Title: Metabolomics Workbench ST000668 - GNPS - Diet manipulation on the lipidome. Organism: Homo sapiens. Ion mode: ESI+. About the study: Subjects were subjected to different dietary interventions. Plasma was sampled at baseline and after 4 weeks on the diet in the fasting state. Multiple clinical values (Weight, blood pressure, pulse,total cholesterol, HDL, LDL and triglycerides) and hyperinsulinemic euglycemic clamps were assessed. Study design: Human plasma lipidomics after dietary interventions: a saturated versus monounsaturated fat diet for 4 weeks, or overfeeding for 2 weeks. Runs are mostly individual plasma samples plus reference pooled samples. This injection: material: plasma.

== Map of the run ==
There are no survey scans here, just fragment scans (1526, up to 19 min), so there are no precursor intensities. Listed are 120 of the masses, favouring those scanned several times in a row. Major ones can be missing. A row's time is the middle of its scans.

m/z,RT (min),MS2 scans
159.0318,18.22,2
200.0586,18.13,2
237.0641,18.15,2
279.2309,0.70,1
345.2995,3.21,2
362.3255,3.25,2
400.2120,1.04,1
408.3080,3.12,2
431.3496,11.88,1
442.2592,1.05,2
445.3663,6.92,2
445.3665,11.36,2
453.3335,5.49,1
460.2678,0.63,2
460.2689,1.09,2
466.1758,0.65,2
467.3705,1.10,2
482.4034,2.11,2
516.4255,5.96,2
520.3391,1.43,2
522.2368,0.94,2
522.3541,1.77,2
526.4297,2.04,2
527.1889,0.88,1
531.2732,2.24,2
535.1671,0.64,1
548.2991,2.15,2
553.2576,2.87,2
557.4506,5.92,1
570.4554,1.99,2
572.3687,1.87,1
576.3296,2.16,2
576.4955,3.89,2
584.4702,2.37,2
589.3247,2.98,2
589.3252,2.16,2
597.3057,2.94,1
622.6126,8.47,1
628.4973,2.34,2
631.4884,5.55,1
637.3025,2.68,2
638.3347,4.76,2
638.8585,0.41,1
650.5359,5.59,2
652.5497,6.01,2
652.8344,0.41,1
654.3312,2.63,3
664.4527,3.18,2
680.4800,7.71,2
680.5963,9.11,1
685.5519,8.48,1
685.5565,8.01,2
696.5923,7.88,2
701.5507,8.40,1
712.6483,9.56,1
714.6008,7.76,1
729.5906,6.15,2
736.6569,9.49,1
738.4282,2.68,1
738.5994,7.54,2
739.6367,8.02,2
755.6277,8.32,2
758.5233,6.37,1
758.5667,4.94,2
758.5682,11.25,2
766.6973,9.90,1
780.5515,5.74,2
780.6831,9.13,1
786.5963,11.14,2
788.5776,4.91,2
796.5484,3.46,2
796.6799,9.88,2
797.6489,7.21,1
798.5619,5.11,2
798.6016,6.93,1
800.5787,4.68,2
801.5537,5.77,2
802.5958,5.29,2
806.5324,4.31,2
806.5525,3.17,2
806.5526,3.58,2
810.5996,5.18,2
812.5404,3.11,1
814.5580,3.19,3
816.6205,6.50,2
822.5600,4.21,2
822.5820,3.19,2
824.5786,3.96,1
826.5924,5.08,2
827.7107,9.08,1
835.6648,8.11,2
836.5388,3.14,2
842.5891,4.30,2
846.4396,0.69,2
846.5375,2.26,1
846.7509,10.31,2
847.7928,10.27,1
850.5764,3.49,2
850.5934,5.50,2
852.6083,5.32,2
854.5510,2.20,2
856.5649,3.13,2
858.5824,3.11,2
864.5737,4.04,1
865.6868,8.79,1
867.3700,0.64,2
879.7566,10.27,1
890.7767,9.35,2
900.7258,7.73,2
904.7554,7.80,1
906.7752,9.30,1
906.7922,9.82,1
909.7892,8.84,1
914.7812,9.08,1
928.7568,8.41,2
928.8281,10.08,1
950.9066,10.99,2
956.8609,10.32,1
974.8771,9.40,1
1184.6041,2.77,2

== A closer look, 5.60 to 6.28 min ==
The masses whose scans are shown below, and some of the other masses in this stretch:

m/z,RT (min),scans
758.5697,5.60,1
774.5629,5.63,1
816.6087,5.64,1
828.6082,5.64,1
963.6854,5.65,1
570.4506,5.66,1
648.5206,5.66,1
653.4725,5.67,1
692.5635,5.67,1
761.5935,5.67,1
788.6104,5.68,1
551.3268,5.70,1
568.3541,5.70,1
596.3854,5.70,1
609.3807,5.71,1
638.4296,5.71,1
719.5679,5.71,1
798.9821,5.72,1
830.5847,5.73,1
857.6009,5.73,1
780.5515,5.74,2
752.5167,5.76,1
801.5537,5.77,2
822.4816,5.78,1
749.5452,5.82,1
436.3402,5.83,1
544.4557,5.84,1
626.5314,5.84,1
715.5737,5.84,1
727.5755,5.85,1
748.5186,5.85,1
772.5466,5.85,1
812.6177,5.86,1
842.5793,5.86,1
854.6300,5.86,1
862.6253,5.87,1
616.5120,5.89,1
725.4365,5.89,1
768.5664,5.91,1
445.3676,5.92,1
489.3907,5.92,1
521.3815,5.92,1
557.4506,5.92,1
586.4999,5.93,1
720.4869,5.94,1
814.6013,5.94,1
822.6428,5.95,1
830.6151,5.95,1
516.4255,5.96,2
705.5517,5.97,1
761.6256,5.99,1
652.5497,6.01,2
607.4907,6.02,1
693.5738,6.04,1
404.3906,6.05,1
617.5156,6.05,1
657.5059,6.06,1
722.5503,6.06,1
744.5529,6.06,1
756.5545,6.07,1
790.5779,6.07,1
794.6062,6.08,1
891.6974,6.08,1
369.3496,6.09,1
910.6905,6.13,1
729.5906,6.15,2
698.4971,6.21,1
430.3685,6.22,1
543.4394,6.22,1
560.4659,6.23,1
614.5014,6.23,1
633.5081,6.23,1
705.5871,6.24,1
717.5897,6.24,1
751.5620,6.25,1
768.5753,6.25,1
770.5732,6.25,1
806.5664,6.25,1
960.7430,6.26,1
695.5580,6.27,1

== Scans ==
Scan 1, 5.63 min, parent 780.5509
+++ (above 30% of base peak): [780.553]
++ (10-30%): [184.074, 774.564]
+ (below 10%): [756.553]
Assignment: Likely formula C44H78NO8P ([M+H]+, ion C44H79NO8P+). (p = 0.81).
Peak assignments: 184.074 C5H15NO4P+; 780.553 precursor

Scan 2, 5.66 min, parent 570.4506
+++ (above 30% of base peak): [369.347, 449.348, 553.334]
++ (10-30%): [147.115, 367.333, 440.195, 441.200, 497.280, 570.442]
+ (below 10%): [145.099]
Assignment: No confident formula. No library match.

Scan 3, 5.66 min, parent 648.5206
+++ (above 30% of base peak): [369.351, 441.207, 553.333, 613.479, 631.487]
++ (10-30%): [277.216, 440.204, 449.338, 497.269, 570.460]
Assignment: Tentative composition C39H70NO6+. (p = 0.54).
Peak assignments: 277.216 C18H29O2+; 369.351 C27H45+; 570.460 C37H62O4+•; 613.479 C39H65O5+

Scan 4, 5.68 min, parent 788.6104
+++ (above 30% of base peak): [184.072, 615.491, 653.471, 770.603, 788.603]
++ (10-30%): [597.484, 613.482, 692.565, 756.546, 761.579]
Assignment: Lipid: PC 36:1 (C44H86NO8P, [M+H]+).
Peak assignments: 184.072 C5H15NO4P+; 597.484 C32H70O7P+; 770.603 C44H85NO7P+

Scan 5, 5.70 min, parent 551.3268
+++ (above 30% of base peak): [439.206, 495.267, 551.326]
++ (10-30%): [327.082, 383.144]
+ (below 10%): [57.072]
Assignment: Tentative composition C34H48O4P+. Another ion of the same compound would help confirm this. (p = 0.88).
Peak assignments: 495.267 C30H40O4P+; 551.326 precursor

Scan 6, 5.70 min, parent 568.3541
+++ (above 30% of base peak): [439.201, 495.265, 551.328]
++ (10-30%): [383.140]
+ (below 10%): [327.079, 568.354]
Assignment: Likely formula C34H47O4P ([M+NH4]+, ion C34H51NO4P+). (p = 0.90).
Peak assignments: 327.079 C18H16O4P+; 383.140 C22H24O4P+; 439.201 C26H32O4P+; 495.265 C30H40O4P+; 551.328 C34H48O4P+; 568.354 precursor
Candidates for C34H47O4P [M+NH4]+, with the chance of each: 0.22 bis(2,4-ditert-butylphenyl) phenyl phosphate, CC(C)(C)c1ccc(OP(=O)(Oc2ccccc2)Oc2ccc(C(C)(C)C)cc2C(C)(C)C)c(C(C)(C)C)c1; 0.12 CC(C)(C)c1ccc(OP(=O)(Oc2ccc(C(C)(C)C)cc2)Oc2ccc(C(C)(C)C)cc2C(C)(C)C)cc1 (in silico); 0.66 none of these

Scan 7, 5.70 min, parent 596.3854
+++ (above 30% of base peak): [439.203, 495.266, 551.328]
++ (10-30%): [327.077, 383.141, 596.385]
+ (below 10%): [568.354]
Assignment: Losses from the precursor: C2H7N to 551.328. Candidate ion formulas, none certain: C36H55NO4P+, score 0.13. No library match.

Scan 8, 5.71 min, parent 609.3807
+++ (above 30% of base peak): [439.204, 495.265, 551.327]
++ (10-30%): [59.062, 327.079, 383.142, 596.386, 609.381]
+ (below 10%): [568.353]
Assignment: Tentative composition C36H54N2O4P+. Another ion of the same compound would help confirm this. (p = 0.87).
Peak assignments: 383.142 C22H24O4P+; 439.204 C26H32O4P+; 495.265 C30H40O4P+; 551.327 C34H48O4P+; 568.353 C34H51NO4P+; 609.381 precursor

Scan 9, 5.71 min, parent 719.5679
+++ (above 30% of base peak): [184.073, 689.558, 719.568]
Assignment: Likely formula C39H79N2O7P ([M+H]+, ion C39H80N2O7P+). (p = 0.83).
Peak assignments: 184.073 C5H15NO4P+; 689.558 C38H78N2O6P+; 719.568 precursor

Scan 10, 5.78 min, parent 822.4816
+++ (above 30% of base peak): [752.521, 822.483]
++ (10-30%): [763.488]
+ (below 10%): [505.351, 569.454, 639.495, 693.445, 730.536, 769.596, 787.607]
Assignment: Tentative composition C48H69KN3O6+. Another ion of the same compound would help confirm this.

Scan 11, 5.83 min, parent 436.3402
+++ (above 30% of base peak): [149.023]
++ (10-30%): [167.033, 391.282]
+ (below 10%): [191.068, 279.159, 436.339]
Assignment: Tentative composition C26H46NO4+. Possibly formed in the source. (p = 0.69).
Peak assignments: 149.023 C8H5O3+; 167.033 C8H7O4+; 279.159 C16H23O4+; 391.282 C24H39O4+; 436.339 precursor

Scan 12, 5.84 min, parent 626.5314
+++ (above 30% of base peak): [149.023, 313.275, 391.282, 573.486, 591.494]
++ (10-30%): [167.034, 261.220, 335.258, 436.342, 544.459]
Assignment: Tentative composition C37H72NO6+. (p = 0.58).
Peak assignments: 149.023 C8H5O3+; 167.034 C8H7O4+; 261.220 C18H29O+; 313.275 C19H37O3+; 335.258 C21H35O3+; 544.459 C31H62NO6+; 573.486 C37H65O4+; 591.494 C37H67O5+

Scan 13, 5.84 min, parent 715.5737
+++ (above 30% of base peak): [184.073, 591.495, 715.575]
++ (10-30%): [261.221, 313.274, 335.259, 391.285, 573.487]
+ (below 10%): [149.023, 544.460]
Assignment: [M+H]+ of SM 35:2;O2, C40H79N2O6P (rule-based lipid annotation).
Peak assignments: 149.023 C8H5O3+; 184.073 C5H15NO4P+; 261.221 C18H29O+; 313.274 C19H37O3+; 715.575 precursor

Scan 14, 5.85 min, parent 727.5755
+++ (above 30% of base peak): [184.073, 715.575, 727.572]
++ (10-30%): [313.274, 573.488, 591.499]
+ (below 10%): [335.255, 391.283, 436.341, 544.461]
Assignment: Likely formula C41H79N2O6P ([M+H]+, ion C41H80N2O6P+). (p = 0.75).
Peak assignments: 184.073 C5H15NO4P+; 313.274 C19H37O3+; 727.572 precursor

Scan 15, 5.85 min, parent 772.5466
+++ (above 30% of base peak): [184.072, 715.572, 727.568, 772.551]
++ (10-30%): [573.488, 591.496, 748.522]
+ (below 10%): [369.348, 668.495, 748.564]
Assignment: Tentative composition C42H79NO9P+.

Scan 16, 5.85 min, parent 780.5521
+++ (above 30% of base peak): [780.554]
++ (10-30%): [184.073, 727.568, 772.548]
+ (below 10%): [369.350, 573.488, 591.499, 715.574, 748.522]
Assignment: Fragments are those of a phosphatidylcholine. Mass fits PC 36:5, C44H78NO8P, as [M+H]+.
Peak assignments: 184.073 C5H15NO4P+; 369.350 C27H45+; 573.488 C37H65O4+; 591.499 C37H67O5+; 748.522 C43H75NO7P+; 780.554 precursor

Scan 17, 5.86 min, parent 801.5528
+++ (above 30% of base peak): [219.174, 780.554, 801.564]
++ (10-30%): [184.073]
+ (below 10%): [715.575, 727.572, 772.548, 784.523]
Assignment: Tentative composition C48H73N4O6+. A better scan would help confirm this. (p = 0.73).
Peak assignments: 219.174 C15H23O+; 784.523 C48H70N3O6+

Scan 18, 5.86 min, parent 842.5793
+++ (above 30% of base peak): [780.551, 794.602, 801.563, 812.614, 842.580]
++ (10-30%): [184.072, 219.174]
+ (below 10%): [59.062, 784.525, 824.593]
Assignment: Tentative composition C50H76N5O6+. Another ion of the same compound would help confirm this. (p = 0.51).
Peak assignments: 219.174 C15H23O+; 780.551 C49H72N4O4+•; 784.525 C48H70N3O6+; 801.563 C49H75N3O6+•; 842.580 precursor

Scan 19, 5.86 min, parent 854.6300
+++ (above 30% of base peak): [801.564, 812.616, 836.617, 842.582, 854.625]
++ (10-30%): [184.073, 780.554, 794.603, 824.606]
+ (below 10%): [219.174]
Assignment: Losses from the precursor: H2O to 836.617, C2H2O to 812.616. No confident formula. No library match.

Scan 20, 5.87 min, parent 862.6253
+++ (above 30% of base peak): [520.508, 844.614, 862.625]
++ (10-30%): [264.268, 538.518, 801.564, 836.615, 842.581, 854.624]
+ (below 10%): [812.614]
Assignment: Tentatively the lipid Hex2Cer 34:1;O2 (C46H87NO13, [M+H]+). (p = 0.63).
Peak assignments: 264.268 C18H34N+; 520.508 C34H66NO2+; 538.518 C34H68NO3+; 844.614 C46H86NO12+; 862.625 precursor

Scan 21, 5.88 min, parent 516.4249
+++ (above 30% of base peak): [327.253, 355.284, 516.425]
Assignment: Likely formula C29H54O6 ([M+NH4]+, ion C29H58NO6+). (p = 0.99).
Peak assignments: 327.253 C19H35O4+; 355.284 C21H39O4+; 516.425 precursor

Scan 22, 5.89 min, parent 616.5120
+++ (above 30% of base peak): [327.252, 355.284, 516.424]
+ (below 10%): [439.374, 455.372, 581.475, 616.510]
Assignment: Candidate ion formulas, none certain: C35H70NO7+, score 0.79. If C35H70NO7+: peaks explained: 581.475 C35H65O6+, 516.424 C29H58NO6+, 455.372 C27H51O5+, 439.374 C27H51O4+, 355.284 C21H39O4+, 327.252 C19H35O4+. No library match.

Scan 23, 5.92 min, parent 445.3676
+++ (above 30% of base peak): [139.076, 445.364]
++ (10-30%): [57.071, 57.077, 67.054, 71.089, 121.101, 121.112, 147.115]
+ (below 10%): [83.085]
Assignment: Ion formula C29H49O3+; adduct and structure open. A better scan would help confirm this. (p = 0.96).
Peak assignments: 67.054 C5H7+; 83.085 C6H11+; 121.101 C9H13+; 139.076 C8H11O2+; 445.364 precursor
Candidates for C29H48O3 [M+H]+, with the chance of each: 0.07 CC(=CCC1=C(C)C(=O)C2(C)OC2(C)C1=O)CCCC(C)CCCC(C)CCCC(C)C; 0.03 Cc1c(C)c2c(c(C=O)c1O)CCC(C)(CCCC(C)CCCC(C)CCCC(C)C)O2; 0.90 none of these

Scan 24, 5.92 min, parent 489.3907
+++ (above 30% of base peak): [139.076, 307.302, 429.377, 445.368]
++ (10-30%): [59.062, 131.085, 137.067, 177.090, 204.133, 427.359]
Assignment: Fragments with one fitting formula: 139.076 C8H11O2+, 131.085 C10H11+. No confident formula. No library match.

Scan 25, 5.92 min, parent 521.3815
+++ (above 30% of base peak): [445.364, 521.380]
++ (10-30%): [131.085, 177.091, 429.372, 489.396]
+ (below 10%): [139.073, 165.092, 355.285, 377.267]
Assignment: Elutes with scan 21, and the two masses fit one molecule, C29H54O6, as [M+NH4]+ there and [M+Na]+ here. So this ion is probably C29H54NaO6+.
Peak assignments: 131.085 C10H11+; 139.073 C6H12NaO2+; 165.092 C10H13O2+; 177.091 C11H13O2+; 355.285 C21H39O4+; 377.267 C21H38NaO4+; 521.380 precursor

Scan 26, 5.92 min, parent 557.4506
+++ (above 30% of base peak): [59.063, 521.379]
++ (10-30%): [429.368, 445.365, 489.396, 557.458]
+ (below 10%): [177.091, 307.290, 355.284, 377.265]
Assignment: Ion formula C31H61N2O6+; adduct and structure open. Another ion of the same compound would help confirm this. Much of the strong signal is not assigned to this ion.

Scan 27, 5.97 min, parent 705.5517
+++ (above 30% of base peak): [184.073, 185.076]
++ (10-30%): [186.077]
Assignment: Tentatively the lipid SM 33:1;O3 (C38H77N2O7P, [M+H]+). (p = 0.59).
Peak assignments: 184.073 C5H15NO4P+

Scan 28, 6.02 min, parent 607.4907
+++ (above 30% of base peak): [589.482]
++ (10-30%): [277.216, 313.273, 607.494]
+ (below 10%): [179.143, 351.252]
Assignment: Ion formula C37H67O6+; adduct and structure open. (p = 0.99).
Peak assignments: 179.143 C12H19O+; 277.216 C18H29O2+; 313.273 C19H37O3+; 351.252 C21H35O4+; 589.482 C37H65O5+; 607.494 precursor

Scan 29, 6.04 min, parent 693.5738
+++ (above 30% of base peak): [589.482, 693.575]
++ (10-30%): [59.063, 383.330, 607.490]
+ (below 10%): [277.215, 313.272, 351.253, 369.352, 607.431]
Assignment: Tentative composition C41H77N2O6+. Another ion of the same compound would help confirm this. (p = 0.81).
Peak assignments: 277.215 C18H29O2+; 313.272 C19H37O3+; 351.253 C21H35O4+; 369.352 C27H45+; 589.482 C37H65O5+; 607.490 C37H67O6+; 693.575 precursor

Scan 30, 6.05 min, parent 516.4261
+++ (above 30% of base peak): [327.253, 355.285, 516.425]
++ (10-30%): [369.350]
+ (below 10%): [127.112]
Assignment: Likely formula C29H54O6 ([M+NH4]+, ion C29H58NO6+). (p = 0.99).
Peak assignments: 127.112 C8H15O+; 327.253 C19H35O4+; 355.285 C21H39O4+; 369.350 C27H45+; 516.425 precursor

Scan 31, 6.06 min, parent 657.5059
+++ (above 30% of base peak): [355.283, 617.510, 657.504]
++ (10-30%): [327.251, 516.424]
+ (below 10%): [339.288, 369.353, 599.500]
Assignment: Tentative composition C39H70NaO6+.
Peak assignments: 369.353 C27H45+; 657.504 precursor

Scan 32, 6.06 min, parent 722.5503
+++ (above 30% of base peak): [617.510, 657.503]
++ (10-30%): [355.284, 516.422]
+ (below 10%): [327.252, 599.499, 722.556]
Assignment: Candidate ion formulas, none certain: C37H76N3O10+, score 0.14; C42H76NO8+, score 0.13. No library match.

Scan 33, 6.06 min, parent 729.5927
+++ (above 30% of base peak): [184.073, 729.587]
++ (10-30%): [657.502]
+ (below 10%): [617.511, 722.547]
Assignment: sphingomyelin; SM 36:2;O2; C41H81N2O6P; [M+H]+. Sum composition; the individual chains are not resolved.
Peak assignments: 184.073 C5H15NO4P+; 729.587 precursor

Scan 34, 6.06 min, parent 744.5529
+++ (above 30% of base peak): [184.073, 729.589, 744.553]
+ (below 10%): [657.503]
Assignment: Ion formula C41H79NO8P+; adduct and structure open.

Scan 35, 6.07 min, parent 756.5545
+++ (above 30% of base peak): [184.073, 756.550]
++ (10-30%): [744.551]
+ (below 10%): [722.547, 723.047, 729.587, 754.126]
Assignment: Fragments are those of a phosphatidylcholine. Mass fits PC 34:3, C42H78NO8P, as [M+H]+.
Peak assignments: 184.073 C5H15NO4P+; 756.550 precursor

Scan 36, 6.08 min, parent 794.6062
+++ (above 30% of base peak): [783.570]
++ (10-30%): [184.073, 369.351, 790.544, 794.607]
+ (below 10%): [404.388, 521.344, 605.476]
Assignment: Tentative composition C46H85NO7P+. Much of the strong signal is not assigned to this ion.

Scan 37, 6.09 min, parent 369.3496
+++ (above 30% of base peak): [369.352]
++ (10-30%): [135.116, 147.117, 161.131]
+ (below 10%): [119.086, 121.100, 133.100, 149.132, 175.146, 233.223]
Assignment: Ion formula C27H45+; adduct and structure open. Possibly formed in the source. (p = 1.00).
Peak assignments: 119.086 C9H11+; 121.100 C9H13+; 135.116 C10H15+; 147.117 C11H15+; 149.132 C11H17+; 161.131 C12H17+; 369.352 precursor

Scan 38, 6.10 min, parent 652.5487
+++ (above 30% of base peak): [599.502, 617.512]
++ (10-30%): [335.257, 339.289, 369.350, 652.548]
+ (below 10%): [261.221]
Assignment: Tentative composition C39H74NO6+.
Peak assignments: 261.221 C18H29O+; 335.257 C21H35O3+; 339.289 C21H39O3+; 599.502 C39H67O4+; 617.512 C39H69O5+; 652.548 precursor

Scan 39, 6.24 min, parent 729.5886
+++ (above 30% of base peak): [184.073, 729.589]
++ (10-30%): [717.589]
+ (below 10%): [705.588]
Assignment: Level 3: SM 36:2;O2 | C41H81N2O6P | [M+H]+.
Peak assignments: 184.073 C5H15NO4P+; 729.589 precursor

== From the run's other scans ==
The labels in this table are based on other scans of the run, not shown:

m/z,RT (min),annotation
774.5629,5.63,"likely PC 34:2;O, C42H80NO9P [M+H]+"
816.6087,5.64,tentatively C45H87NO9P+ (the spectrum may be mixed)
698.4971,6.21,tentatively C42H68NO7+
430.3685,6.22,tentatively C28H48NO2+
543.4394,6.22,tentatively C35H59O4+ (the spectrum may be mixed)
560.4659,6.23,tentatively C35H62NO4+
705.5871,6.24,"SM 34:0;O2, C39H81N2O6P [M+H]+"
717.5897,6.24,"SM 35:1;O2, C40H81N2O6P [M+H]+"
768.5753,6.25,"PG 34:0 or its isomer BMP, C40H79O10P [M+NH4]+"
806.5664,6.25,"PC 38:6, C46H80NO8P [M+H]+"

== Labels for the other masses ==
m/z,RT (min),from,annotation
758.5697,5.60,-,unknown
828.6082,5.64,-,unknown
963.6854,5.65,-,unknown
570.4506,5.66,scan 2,unknown
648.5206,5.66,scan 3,tentatively C39H70NO6+
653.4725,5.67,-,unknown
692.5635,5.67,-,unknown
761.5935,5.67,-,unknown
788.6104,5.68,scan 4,"PC 36:1, C44H86NO8P [M+H]+"
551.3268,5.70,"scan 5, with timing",probably [M+H]+ of the molecule that gives 568.3541 (C34H47O4P)
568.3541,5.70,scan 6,probably C34H47O4P [M+NH4]+
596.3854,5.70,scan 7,unknown
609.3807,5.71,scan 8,tentatively C36H54N2O4P+
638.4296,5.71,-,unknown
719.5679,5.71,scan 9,probably C39H79N2O7P [M+H]+
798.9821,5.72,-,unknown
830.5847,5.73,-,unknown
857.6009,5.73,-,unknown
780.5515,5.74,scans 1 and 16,"PC 36:5, C44H78NO8P [M+H]+"
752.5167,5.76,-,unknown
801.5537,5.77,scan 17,tentatively C48H73N4O6+
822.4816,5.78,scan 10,tentatively C48H69KN3O6+
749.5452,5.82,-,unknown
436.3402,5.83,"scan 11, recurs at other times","tentatively C26H46NO4+ (perhaps background, or a peak's tail)"
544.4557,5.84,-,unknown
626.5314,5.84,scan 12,tentatively C37H72NO6+
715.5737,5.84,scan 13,"SM 35:2;O2, C40H79N2O6P [M+H]+"
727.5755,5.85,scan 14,probably C41H79N2O6P [M+H]+
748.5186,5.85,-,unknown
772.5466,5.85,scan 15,tentatively C42H79NO9P+
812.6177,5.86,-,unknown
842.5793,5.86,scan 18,tentatively C50H76N5O6+
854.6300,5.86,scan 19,unknown
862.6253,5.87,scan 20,"tentatively Hex2Cer 34:1;O2, C46H87NO13 [M+H]+"
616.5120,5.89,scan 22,unknown
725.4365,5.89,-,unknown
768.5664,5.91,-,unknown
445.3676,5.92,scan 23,probably C29H49O3+
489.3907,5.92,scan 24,unknown
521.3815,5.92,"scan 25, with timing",probably [M+Na]+ of the molecule that gives 516.4255 (C29H54O6)
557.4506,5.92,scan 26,probably C31H61N2O6+ (the spectrum may be mixed)
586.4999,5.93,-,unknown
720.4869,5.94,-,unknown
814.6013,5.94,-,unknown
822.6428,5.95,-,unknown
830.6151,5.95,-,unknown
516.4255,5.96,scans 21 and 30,probably C29H54O6 [M+NH4]+
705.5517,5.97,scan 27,"tentatively SM 33:1;O3, C38H77N2O7P [M+H]+"
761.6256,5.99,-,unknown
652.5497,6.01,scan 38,tentatively C39H74NO6+
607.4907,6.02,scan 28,C37H67O6+
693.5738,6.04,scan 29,tentatively C41H77N2O6+
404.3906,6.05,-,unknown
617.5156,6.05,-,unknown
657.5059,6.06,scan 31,tentatively C39H70NaO6+
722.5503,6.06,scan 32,unknown
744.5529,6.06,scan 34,probably C41H79NO8P+
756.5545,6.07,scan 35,"PC 34:3, C42H78NO8P [M+H]+"
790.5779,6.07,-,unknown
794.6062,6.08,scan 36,tentatively C46H85NO7P+ (the spectrum may be mixed)
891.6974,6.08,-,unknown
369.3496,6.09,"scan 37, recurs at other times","C27H45+ (perhaps background, or a peak's tail)"
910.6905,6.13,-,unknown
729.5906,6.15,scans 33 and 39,"SM 36:2;O2, C41H81N2O6P [M+H]+"
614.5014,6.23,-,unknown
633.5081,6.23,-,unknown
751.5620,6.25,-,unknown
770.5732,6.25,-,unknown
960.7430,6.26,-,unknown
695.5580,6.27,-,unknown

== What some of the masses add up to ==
- At 5.70 min, 2 masses probably come from one molecule, C34H47O4P: 568.3541 [M+NH4]+ and 551.3268 [M+H]+.
- At 5.96 min, 2 masses probably come from one molecule, C29H54O6: 516.4255 [M+NH4]+ and 521.3815 [M+Na]+.